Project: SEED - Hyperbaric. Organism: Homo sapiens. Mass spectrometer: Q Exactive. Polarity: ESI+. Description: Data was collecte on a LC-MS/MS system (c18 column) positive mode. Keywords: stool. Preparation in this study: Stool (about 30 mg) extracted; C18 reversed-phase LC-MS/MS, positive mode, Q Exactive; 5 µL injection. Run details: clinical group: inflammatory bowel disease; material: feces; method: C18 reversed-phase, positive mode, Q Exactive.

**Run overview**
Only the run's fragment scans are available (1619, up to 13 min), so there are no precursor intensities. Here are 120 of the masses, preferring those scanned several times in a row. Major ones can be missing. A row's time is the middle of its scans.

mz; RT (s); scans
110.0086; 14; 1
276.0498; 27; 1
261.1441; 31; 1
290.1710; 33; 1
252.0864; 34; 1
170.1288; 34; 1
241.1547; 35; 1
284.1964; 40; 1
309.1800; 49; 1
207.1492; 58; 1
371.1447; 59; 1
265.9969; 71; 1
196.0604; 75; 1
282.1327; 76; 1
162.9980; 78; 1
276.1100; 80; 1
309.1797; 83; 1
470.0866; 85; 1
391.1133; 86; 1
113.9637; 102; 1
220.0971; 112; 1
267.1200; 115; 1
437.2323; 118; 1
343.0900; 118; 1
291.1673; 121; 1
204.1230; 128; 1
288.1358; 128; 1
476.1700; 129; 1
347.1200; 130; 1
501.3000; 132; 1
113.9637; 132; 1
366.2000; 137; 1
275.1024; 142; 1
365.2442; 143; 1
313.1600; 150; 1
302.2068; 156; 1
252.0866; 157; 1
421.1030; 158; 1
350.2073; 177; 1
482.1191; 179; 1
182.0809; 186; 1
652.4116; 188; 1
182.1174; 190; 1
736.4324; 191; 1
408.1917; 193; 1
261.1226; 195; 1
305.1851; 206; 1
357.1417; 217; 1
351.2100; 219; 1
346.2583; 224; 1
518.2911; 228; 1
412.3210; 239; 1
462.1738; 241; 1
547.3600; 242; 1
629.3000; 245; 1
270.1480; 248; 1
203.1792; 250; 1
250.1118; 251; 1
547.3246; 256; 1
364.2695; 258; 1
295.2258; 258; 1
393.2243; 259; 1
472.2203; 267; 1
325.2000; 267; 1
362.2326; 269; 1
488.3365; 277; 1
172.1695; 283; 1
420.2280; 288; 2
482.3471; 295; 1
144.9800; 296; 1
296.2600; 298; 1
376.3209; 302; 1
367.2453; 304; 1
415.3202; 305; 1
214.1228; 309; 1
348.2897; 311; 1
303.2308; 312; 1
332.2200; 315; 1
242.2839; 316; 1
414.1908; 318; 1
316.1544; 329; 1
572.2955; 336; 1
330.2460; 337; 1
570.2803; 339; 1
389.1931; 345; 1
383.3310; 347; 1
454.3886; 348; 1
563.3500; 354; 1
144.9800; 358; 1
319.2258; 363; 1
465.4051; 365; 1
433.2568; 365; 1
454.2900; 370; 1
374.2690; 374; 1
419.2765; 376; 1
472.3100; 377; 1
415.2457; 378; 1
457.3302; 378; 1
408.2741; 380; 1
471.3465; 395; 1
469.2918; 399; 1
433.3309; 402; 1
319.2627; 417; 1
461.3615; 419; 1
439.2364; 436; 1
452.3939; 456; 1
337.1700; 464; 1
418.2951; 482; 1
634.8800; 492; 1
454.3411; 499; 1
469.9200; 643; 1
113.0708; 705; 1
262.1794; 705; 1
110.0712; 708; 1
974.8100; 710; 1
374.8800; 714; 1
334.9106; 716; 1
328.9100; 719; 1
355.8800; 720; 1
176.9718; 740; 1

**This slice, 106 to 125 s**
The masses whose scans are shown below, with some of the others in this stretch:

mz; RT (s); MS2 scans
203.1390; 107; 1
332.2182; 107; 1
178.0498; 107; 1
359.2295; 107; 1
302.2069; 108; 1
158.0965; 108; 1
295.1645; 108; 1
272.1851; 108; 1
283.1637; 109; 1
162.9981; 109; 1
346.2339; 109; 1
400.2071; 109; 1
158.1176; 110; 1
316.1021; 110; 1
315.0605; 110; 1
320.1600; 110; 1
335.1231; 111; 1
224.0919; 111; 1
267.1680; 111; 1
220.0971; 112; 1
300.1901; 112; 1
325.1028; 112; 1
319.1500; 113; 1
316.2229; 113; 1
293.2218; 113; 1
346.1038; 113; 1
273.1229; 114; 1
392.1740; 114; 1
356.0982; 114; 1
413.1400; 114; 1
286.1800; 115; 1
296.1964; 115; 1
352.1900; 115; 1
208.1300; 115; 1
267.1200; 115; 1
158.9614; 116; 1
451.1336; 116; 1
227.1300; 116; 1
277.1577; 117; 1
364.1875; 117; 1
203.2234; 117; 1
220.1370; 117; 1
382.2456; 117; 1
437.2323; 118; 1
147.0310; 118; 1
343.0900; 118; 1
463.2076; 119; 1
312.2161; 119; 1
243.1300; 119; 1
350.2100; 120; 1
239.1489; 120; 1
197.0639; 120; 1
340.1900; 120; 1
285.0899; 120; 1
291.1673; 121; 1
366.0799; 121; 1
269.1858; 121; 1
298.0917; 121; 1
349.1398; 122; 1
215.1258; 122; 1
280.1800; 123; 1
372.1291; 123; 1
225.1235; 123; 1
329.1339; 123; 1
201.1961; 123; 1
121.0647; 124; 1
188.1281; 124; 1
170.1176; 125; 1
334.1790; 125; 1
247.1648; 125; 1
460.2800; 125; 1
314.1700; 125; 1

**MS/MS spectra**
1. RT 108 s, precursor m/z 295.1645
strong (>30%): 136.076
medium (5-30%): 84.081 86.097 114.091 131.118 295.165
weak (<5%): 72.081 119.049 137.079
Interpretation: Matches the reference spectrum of H-Tyr-Leu-OH. Formula C15H22N2O4, ion [M+H]+, structure CC(C)CC(NC(=O)C(N)Cc1ccc(O)cc1)C(=O)O. Alternative with the same formula: H-Tyr-Ile-OH (CCC(C)C(NC(=O)C(N)Cc1ccc(O)cc1)C(=O)O). (Carboxylic acids and derivatives).
Annotated peaks: m/z 86.097 C5H12N+; m/z 119.049 C8H7O+; m/z 136.076 C8H10NO+; m/z 295.165 precursor

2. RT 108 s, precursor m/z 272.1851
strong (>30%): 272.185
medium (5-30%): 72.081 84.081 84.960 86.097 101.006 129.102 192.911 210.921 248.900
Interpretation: Ion formula probably C14H26NO4+.

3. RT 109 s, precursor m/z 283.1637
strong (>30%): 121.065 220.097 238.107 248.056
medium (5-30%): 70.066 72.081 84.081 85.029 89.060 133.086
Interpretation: Mass differences fit C2H7N to 238.107. Low-mass fragments fit 121.065 C8H9O+, 89.060 C4H9O2+, 85.029 C4H5O2+, 84.081 C5H10N+, 72.081 C4H10N+, 70.066 C4H8N+.

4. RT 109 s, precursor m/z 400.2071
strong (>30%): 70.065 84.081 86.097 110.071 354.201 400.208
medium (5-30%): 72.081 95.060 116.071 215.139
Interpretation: Mass differences fit CH2O2 to 354.201. Formula candidates: C18H30N3O7+ 0.83. If right, neutral C18H29N3O7, [M+H]+. Under C18H30N3O7+: assigned product ions: 354.201 C17H28N3O5+, 215.139 C10H19N2O3+, 116.071 C5H10NO2+, 110.071 C5H8N3+, 95.060 C5H7N2+, 86.097 C5H12N+, 84.081 C5H10N+, 72.081 C4H10N+, 70.065 C4H8N+.

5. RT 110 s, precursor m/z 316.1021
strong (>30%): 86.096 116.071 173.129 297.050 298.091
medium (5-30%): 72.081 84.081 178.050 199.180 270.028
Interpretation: Likely formula C13H17NO8 ([M+H]+, ion C13H18NO8+).
Annotated peaks: m/z 72.081 C4H10N+; m/z 84.081 C5H10N+; m/z 86.096 C5H12N+; m/z 116.071 C5H10NO2+; m/z 178.050 C9H8NO3+; m/z 298.091 C13H16NO7+

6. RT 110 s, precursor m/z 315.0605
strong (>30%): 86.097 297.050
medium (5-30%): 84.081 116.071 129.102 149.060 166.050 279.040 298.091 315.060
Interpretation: Composition C15H11N2O6+; not identified further. A better scan would help confirm this.

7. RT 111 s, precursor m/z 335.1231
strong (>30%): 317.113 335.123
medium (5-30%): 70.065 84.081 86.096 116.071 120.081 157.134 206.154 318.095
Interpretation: Ion formula probably C16H19N2O6+.
Annotated peaks: m/z 70.065 C4H8N+; m/z 84.081 C5H10N+; m/z 86.096 C5H12N+; m/z 116.071 C5H10NO2+; m/z 120.081 C8H10N+; m/z 317.113 C16H17N2O5+; m/z 335.123 precursor

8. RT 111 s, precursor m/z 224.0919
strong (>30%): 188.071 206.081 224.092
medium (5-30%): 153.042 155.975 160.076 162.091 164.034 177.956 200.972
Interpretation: Likely formula C11H13NO4 ([M+H]+, ion C11H14NO4+).
Annotated peaks: m/z 153.042 C7H7NO3+•; m/z 160.076 C10H10NO+; m/z 162.091 C10H12NO+; m/z 164.034 C8H6NO3+; m/z 188.071 C11H10NO2+; m/z 206.081 C11H12NO3+; m/z 224.092 precursor

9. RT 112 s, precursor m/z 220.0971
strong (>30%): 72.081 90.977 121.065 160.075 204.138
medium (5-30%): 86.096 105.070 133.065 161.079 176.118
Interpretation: Ion formula probably C12H14NO3+.
Annotated peaks: m/z 72.081 C4H10N+; m/z 105.070 C8H9+; m/z 121.065 C8H9O+; m/z 133.065 C9H9O+; m/z 160.075 C10H10NO+

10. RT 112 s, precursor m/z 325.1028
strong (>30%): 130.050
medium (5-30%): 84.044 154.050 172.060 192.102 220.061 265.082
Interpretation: Likely formula C14H16N2O7 ([M+H]+, ion C14H17N2O7+). Class: Carboxylic acids and derivatives.
Possible structures for C14H16N2O7 [M+H]+ (probability): CC(=O)NC(CCC(=O)Nc1ccc(O)c(C(=O)O)c1)C(=O)O (in silico), p=15%; CC(=O)NC(CCC(=O)Nc1cc(O)cc(C(=O)O)c1)C(=O)O (in silico), p=3%; none of these, p=82%
Annotated peaks: m/z 84.044 C4H6NO+; m/z 130.050 C5H8NO3+; m/z 154.050 C7H8NO3+; m/z 172.060 C7H10NO4+; m/z 192.102 C11H14NO2+; m/z 220.061 C11H10NO4+; m/z 265.082 C12H13N2O5+

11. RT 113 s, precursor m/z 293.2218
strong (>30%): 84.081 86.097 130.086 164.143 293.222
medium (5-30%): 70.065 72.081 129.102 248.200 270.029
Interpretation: Composition C17H29N2O2+; not identified further. Class: Carboxylic acids and derivatives.
Annotated peaks: m/z 70.065 C4H8N+; m/z 72.081 C4H10N+; m/z 84.081 C5H10N+; m/z 86.097 C5H12N+; m/z 129.102 C6H13N2O+; m/z 130.086 C6H12NO2+; m/z 164.143 C11H18N+; m/z 248.200 C16H26NO+; m/z 293.222 precursor

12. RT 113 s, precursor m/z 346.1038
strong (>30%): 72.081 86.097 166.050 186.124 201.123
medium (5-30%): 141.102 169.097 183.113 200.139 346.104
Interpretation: Low-mass fragments fit 141.102 C7H13N2O+, 86.097 C5H12N+, 72.081 C4H10N+.

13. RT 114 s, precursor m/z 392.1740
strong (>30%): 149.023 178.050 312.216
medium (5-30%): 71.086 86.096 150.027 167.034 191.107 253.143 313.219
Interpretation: Mass differences fit SO3 to 312.216. Low-mass fragments fit 86.096 C5H12N+, 71.086 C5H11+. Formula candidates: C17H30NO7S+ 0.24.

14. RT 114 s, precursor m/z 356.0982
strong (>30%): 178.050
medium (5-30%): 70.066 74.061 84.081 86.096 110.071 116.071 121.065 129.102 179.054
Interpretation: Low-mass fragments fit 129.102 C6H13N2O+, 121.065 C8H9O+, 116.071 C5H10NO2+, 110.071 C5H8N3+, 86.096 C5H12N+, 84.081 C5H10N+, 74.061 C3H8NO+, 70.066 C4H8N+. Formula candidates: C16H14N5O5+ 0.15.

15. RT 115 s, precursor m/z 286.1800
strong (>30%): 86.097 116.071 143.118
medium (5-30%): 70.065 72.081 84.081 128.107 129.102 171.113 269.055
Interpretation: Ion formula probably C18H24NO2+. This spectrum alone may not be enough to confirm it.
Annotated peaks: m/z 70.065 C4H8N+; m/z 72.081 C4H10N+; m/z 84.081 C5H10N+; m/z 86.097 C5H12N+; m/z 116.071 C5H10NO2+; m/z 128.107 C7H14NO+

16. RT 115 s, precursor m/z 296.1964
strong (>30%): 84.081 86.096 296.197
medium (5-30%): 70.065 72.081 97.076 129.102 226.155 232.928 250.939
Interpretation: Ion formula probably C15H26N3O3+. This ion alone may not settle the call.
Annotated peaks: m/z 70.065 C4H8N+; m/z 72.081 C4H10N+; m/z 84.081 C5H10N+; m/z 86.096 C5H12N+; m/z 97.076 C5H9N2+; m/z 129.102 C6H13N2O+; m/z 226.155 C11H20N3O2+; m/z 296.197 precursor

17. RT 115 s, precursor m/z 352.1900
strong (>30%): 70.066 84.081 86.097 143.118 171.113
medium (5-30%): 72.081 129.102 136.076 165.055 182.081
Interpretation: Ion formula probably C14H30N3O5S+. This ion alone may not settle the call.
Annotated peaks: m/z 70.066 C4H8N+; m/z 72.081 C4H10N+; m/z 84.081 C5H10N+; m/z 86.097 C5H12N+; m/z 129.102 C6H13N2O+; m/z 136.076 C8H10NO+; m/z 143.118 C7H15N2O+; m/z 165.055 C9H9O3+; m/z 171.113 C8H15N2O2+; m/z 182.081 C9H12NO3+

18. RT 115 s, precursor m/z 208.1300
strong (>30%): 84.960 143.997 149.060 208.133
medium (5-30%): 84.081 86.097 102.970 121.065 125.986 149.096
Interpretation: Low-mass fragments fit 86.097 C5H12N+, 84.081 C5H10N+.

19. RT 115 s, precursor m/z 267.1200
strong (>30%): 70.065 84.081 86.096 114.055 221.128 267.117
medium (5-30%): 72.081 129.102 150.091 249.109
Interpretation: Mass differences fit H2O to 249.109. Low-mass fragments fit 150.091 C9H12NO+, 129.102 C6H13N2O+, 114.055 C5H8NO2+, 86.096 C5H12N+, 84.081 C5H10N+, 72.081 C4H10N+, 70.065 C4H8N+.

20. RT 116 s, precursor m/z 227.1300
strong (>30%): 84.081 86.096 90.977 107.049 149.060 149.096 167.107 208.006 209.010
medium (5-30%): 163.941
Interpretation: Low-mass fragments fit 149.096 C10H13O+, 86.096 C5H12N+, 84.081 C5H10N+.

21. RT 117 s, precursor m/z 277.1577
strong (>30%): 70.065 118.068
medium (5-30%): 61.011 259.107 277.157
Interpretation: Level 3: related to the [M+H]+ ion of Met-Leu, CSCCC(N)C(=O)NC(CC(C)C)C(=O)O, with +CH2 (+14.0157 Da). That gives C12H24N2O3S ([M+H]+). Reads as one more CH2 (methylated form or homolog). The link is tentative.
Annotated peaks: m/z 61.011 C2H5S+; m/z 70.065 C4H8N+; m/z 118.068 C5H12NS+; m/z 277.157 precursor

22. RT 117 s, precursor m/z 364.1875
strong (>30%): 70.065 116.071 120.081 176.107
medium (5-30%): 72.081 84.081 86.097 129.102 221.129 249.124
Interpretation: Ion formula probably C18H26N3O5+.
Annotated peaks: m/z 70.065 C4H8N+; m/z 72.081 C4H10N+; m/z 84.081 C5H10N+; m/z 86.097 C5H12N+; m/z 116.071 C5H10NO2+; m/z 120.081 C8H10N+; m/z 129.102 C6H13N2O+; m/z 176.107 C11H14NO+; m/z 221.129 C12H17N2O2+; m/z 249.124 C13H17N2O3+

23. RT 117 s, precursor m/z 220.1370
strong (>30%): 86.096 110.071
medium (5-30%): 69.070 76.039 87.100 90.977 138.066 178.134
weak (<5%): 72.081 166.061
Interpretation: Low-mass fragments fit 86.096 C5H12N+, 76.039 C2H6NO2+, 69.070 C5H9+.

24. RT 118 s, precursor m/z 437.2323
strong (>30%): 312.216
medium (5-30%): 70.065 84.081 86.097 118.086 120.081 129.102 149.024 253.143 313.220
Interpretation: Low-mass fragments fit 120.081 C8H10N+, 118.086 C5H12NO2+, 86.097 C5H12N+, 84.081 C5H10N+, 70.065 C4H8N+.

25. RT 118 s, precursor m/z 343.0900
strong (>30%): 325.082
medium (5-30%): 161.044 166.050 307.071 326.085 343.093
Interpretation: Composition C17H15N2O6+; not identified further.
Annotated peaks: m/z 161.044 C6H9O5+; m/z 166.050 C8H8NO3+; m/z 307.071 C17H11N2O4+; m/z 325.082 C17H13N2O5+; m/z 343.093 precursor

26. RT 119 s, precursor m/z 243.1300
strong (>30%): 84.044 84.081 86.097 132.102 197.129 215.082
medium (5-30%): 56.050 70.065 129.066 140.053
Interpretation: Low-mass fragments fit 132.102 C6H14NO2+, 86.097 C5H12N+, 84.081 C5H10N+, 70.065 C4H8N+, 56.050 C3H6N+.

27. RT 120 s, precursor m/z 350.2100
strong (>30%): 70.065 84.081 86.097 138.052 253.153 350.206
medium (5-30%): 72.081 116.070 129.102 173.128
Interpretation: Low-mass fragments fit 129.102 C6H13N2O+, 116.070 C5H10NO2+, 86.097 C5H12N+, 84.081 C5H10N+, 72.081 C4H10N+, 70.065 C4H8N+.

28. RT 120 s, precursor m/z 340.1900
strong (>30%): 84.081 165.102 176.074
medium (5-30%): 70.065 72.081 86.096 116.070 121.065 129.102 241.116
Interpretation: Low-mass fragments fit 165.102 C9H13N2O+, 129.102 C6H13N2O+, 116.070 C5H10NO2+, 86.096 C5H12N+, 84.081 C5H10N+, 72.081 C4H10N+, 70.065 C4H8N+. Formula candidates: C13H30N3O5S+ 0.24.

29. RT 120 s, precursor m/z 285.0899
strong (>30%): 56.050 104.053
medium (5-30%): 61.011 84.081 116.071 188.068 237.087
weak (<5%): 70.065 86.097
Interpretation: Tentatively CSCCC(N)C(=O)Nc1ccc(O)c(C(=O)O)c1 (C12H16N2O4S, [M+H]+). Class: Carboxylic acids and derivatives.
Possible structures for C12H16N2O4S [M+H]+ (probability): CSCCC(N)C(=O)Nc1ccc(O)c(C(=O)O)c1, p=53%; none of these, p=47%
Annotated peaks: m/z 56.050 C3H6N+; m/z 61.011 C2H5S+; m/z 70.065 C4H8N+; m/z 84.081 C5H10N+; m/z 86.097 C5H12N+; m/z 104.053 C4H10NS+; m/z 116.071 C5H10NO2+; m/z 237.087 C11H13N2O4+

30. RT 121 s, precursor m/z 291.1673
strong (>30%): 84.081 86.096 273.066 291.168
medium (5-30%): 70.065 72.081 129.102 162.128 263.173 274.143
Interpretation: Ion formula probably C14H24N2NaO3+. This ion alone may not settle the call.
Annotated peaks: m/z 70.065 C4H8N+; m/z 72.081 C4H10N+; m/z 84.081 C5H10N+; m/z 86.096 C5H12N+; m/z 129.102 C6H13N2O+; m/z 162.128 C11H16N+; m/z 263.173 C13H24N2NaO2+; m/z 291.168 precursor

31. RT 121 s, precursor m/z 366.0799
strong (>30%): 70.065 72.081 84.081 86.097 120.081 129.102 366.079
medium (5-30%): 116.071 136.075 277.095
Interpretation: Ion formula probably C14H17NNaO9+. This ion alone may not settle the call.
Annotated peaks: m/z 70.065 C4H8N+; m/z 72.081 C4H10N+; m/z 84.081 C5H10N+; m/z 86.097 C5H12N+; m/z 116.071 C5H10NO2+; m/z 120.081 C8H10N+; m/z 136.075 C8H10NO+; m/z 366.079 precursor

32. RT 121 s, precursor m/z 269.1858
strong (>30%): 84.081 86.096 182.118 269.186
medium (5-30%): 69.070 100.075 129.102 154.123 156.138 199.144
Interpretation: Ion formula probably C14H25N2O3+.
Annotated peaks: m/z 69.070 C5H9+; m/z 84.081 C5H10N+; m/z 86.096 C5H12N+; m/z 100.075 C5H10NO+; m/z 129.102 C6H13N2O+; m/z 154.123 C9H16NO+; m/z 156.138 C9H18NO+; m/z 182.118 C10H16NO2+; m/z 199.144 C10H19N2O2+; m/z 269.186 precursor

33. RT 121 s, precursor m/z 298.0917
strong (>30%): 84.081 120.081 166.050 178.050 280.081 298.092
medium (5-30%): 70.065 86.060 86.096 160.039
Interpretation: Composition C13H16NO7+; not identified further.
Possible structures for C13H17NO8 [M+H-H2O]+ (probability): O=C(O)c1cc(NC2OC(CO)C(O)C(O)C2O)ccc1O, p=20%; O=C(O)c1ccc(O)c(NCC2(O)OC(CO)C(O)C2O)c1 (in silico), p=5%; none of these, p=75%
Annotated peaks: m/z 70.065 C4H8N+; m/z 84.081 C5H10N+; m/z 86.060 C4H8NO+; m/z 86.096 C5H12N+; m/z 120.081 C8H10N+; m/z 160.039 C9H6NO2+; m/z 166.050 C8H8NO3+; m/z 178.050 C9H8NO3+; m/z 280.081 C13H14NO6+; m/z 298.092 precursor

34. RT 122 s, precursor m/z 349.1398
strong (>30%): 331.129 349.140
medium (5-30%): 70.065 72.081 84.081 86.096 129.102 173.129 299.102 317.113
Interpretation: Likely formula C17H20N2O6 ([M+H]+, ion C17H21N2O6+).
Possible structures for C17H20N2O6 [M+H]+ (probability): COC(=O)C1=C(C)NC(C)=C(C(=O)OC)C1c1cccc(N(O)O)c1, p=15%; COC(=O)C1=C(C)NC(C)=C(C(=O)OC)C1c1ccccc1[NH+]([O-])O, p=4%; none of these, p=81%
Annotated peaks: m/z 70.065 C4H8N+; m/z 72.081 C4H10N+; m/z 84.081 C5H10N+; m/z 86.096 C5H12N+; m/z 129.102 C6H13N2O+; m/z 299.102 C16H15N2O4+; m/z 317.113 C16H17N2O5+; m/z 331.129 C17H19N2O5+; m/z 349.140 precursor

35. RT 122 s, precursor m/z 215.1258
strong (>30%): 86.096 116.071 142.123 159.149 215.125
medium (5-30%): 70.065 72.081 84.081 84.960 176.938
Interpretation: Low-mass fragments fit 142.123 C8H16NO+, 86.096 C5H12N+, 84.081 C5H10N+, 72.081 C4H10N+, 70.065 C4H8N+.

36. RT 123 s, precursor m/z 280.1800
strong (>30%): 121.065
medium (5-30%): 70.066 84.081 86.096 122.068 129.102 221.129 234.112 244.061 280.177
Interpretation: Low-mass fragments fit 129.102 C6H13N2O+, 86.096 C5H12N+, 84.081 C5H10N+, 70.066 C4H8N+.

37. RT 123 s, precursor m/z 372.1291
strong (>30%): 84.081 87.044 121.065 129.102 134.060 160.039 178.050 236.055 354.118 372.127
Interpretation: Likely formula C16H21NO9 ([M+H]+, ion C16H22NO9+).
Annotated peaks: m/z 84.081 C5H10N+; m/z 87.044 C4H7O2+; m/z 121.065 C8H9O+; m/z 134.060 C8H8NO+; m/z 160.039 C9H6NO2+; m/z 178.050 C9H8NO3+; m/z 236.055 C11H10NO5+; m/z 354.118 C16H20NO8+; m/z 372.127 precursor

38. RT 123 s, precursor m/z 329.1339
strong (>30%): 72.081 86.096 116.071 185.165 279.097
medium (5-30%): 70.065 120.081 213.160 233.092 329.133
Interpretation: Likely formula C14H20N2O7 ([M+H]+, ion C14H21N2O7+). Class: Carboxylic acids and derivatives.
Possible structures for C14H20N2O7 [M+H]+ (probability): COC1=C(NC(C(=O)O)C(C)O)C=C(CO)CC1=NCC(=O)O (in silico), p=10%; CC=C(NC1=C(OC)C(=NCC(=O)O)CC(O)(CO)C1)C(=O)O, p=8%; none of these, p=82%
Annotated peaks: m/z 70.065 C4H8N+; m/z 72.081 C4H10N+; m/z 86.096 C5H12N+; m/z 116.071 C5H10NO2+; m/z 120.081 C8H10N+; m/z 213.160 C11H21N2O2+; m/z 233.092 C12H13N2O3+; m/z 279.097 C13H15N2O5+; m/z 329.133 precursor

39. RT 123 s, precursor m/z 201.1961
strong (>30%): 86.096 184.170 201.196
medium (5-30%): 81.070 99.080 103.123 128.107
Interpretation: C11H24N2O, [M+H]+, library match (level 2). SMILES CCCCCC(=O)NCCCCCN.
Annotated peaks: m/z 81.070 C6H9+; m/z 86.096 C5H12N+; m/z 99.080 C6H11O+; m/z 103.123 C5H15N2+; m/z 128.107 C7H14NO+; m/z 184.170 C11H22NO+; m/z 201.196 precursor

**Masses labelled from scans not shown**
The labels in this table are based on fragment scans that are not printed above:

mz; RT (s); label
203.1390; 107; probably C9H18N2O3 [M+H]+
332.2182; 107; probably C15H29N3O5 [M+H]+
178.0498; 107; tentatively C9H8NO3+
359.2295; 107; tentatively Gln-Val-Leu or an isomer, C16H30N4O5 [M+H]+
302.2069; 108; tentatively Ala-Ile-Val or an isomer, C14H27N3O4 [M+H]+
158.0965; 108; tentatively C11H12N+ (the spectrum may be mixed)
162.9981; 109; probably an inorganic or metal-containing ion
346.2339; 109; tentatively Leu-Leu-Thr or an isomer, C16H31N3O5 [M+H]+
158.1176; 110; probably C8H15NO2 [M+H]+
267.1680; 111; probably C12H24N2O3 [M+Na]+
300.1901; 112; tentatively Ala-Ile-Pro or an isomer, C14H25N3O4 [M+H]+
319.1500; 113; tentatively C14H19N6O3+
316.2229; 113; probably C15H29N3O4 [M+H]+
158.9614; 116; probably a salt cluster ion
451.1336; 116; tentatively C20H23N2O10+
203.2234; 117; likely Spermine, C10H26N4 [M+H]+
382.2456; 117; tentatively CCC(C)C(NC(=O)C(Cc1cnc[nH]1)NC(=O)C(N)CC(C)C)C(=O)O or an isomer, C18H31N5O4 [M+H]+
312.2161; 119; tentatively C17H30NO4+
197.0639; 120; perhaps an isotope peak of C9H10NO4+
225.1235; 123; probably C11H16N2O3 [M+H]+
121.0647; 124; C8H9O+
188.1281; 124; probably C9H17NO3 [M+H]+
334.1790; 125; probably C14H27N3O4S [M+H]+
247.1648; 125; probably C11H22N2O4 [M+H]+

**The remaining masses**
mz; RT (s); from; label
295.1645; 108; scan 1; putatively H-Tyr-Leu-OH or an isomer, C15H22N2O4 [M+H]+
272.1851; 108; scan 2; tentatively C14H26NO4+
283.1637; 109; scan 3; unassigned
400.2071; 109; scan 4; unassigned
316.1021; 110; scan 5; probably C13H17NO8 [M+H]+
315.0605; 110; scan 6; probably C15H11N2O6+
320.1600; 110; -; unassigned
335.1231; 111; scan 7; tentatively C16H19N2O6+
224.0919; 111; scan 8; probably C11H13NO4 [M+H]+
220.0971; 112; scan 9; tentatively C12H14NO3+
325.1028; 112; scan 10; probably C14H16N2O7 [M+H]+
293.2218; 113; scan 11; C17H29N2O2+
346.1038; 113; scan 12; unassigned
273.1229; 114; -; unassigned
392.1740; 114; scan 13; unassigned
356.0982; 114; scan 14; unassigned
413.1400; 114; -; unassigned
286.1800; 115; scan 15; tentatively C18H24NO2+
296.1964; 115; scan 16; tentatively C15H26N3O3+
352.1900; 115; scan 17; tentatively C14H30N3O5S+
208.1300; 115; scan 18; unassigned
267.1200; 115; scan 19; unassigned
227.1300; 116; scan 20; unassigned
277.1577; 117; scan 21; probably C12H24N2O3S [M+H]+
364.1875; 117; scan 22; tentatively C18H26N3O5+
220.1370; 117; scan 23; unassigned
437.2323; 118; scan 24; unassigned
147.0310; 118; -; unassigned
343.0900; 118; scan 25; C17H15N2O6+
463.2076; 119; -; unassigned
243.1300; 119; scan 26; unassigned
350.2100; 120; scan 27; unassigned
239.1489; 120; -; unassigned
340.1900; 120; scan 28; unassigned
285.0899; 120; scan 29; tentatively CSCCC(N)C(=O)Nc1ccc(O)c(C(=O)O)c1, C12H16N2O4S [M+H]+
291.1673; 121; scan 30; tentatively C14H24N2NaO3+
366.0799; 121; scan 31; tentatively C14H17NNaO9+
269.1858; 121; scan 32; tentatively C14H25N2O3+
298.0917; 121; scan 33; C13H16NO7+
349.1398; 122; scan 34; probably C17H20N2O6 [M+H]+
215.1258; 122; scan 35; unassigned
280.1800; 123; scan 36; unassigned
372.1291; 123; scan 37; probably C16H21NO9 [M+H]+
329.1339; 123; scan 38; probably C14H20N2O7 [M+H]+
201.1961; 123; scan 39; putatively CCCCCC(=O)NCCCCCN, C11H24N2O [M+H]+
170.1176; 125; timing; probably [M+H-H2O]+ of the molecule that gives 188.1281 (C9H17NO3)
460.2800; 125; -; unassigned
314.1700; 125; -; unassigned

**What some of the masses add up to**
- At 124 s, 2 masses probably come from one molecule, C9H17NO3: 188.1281 [M+H]+ and 170.1176 [M+H-H2O]+.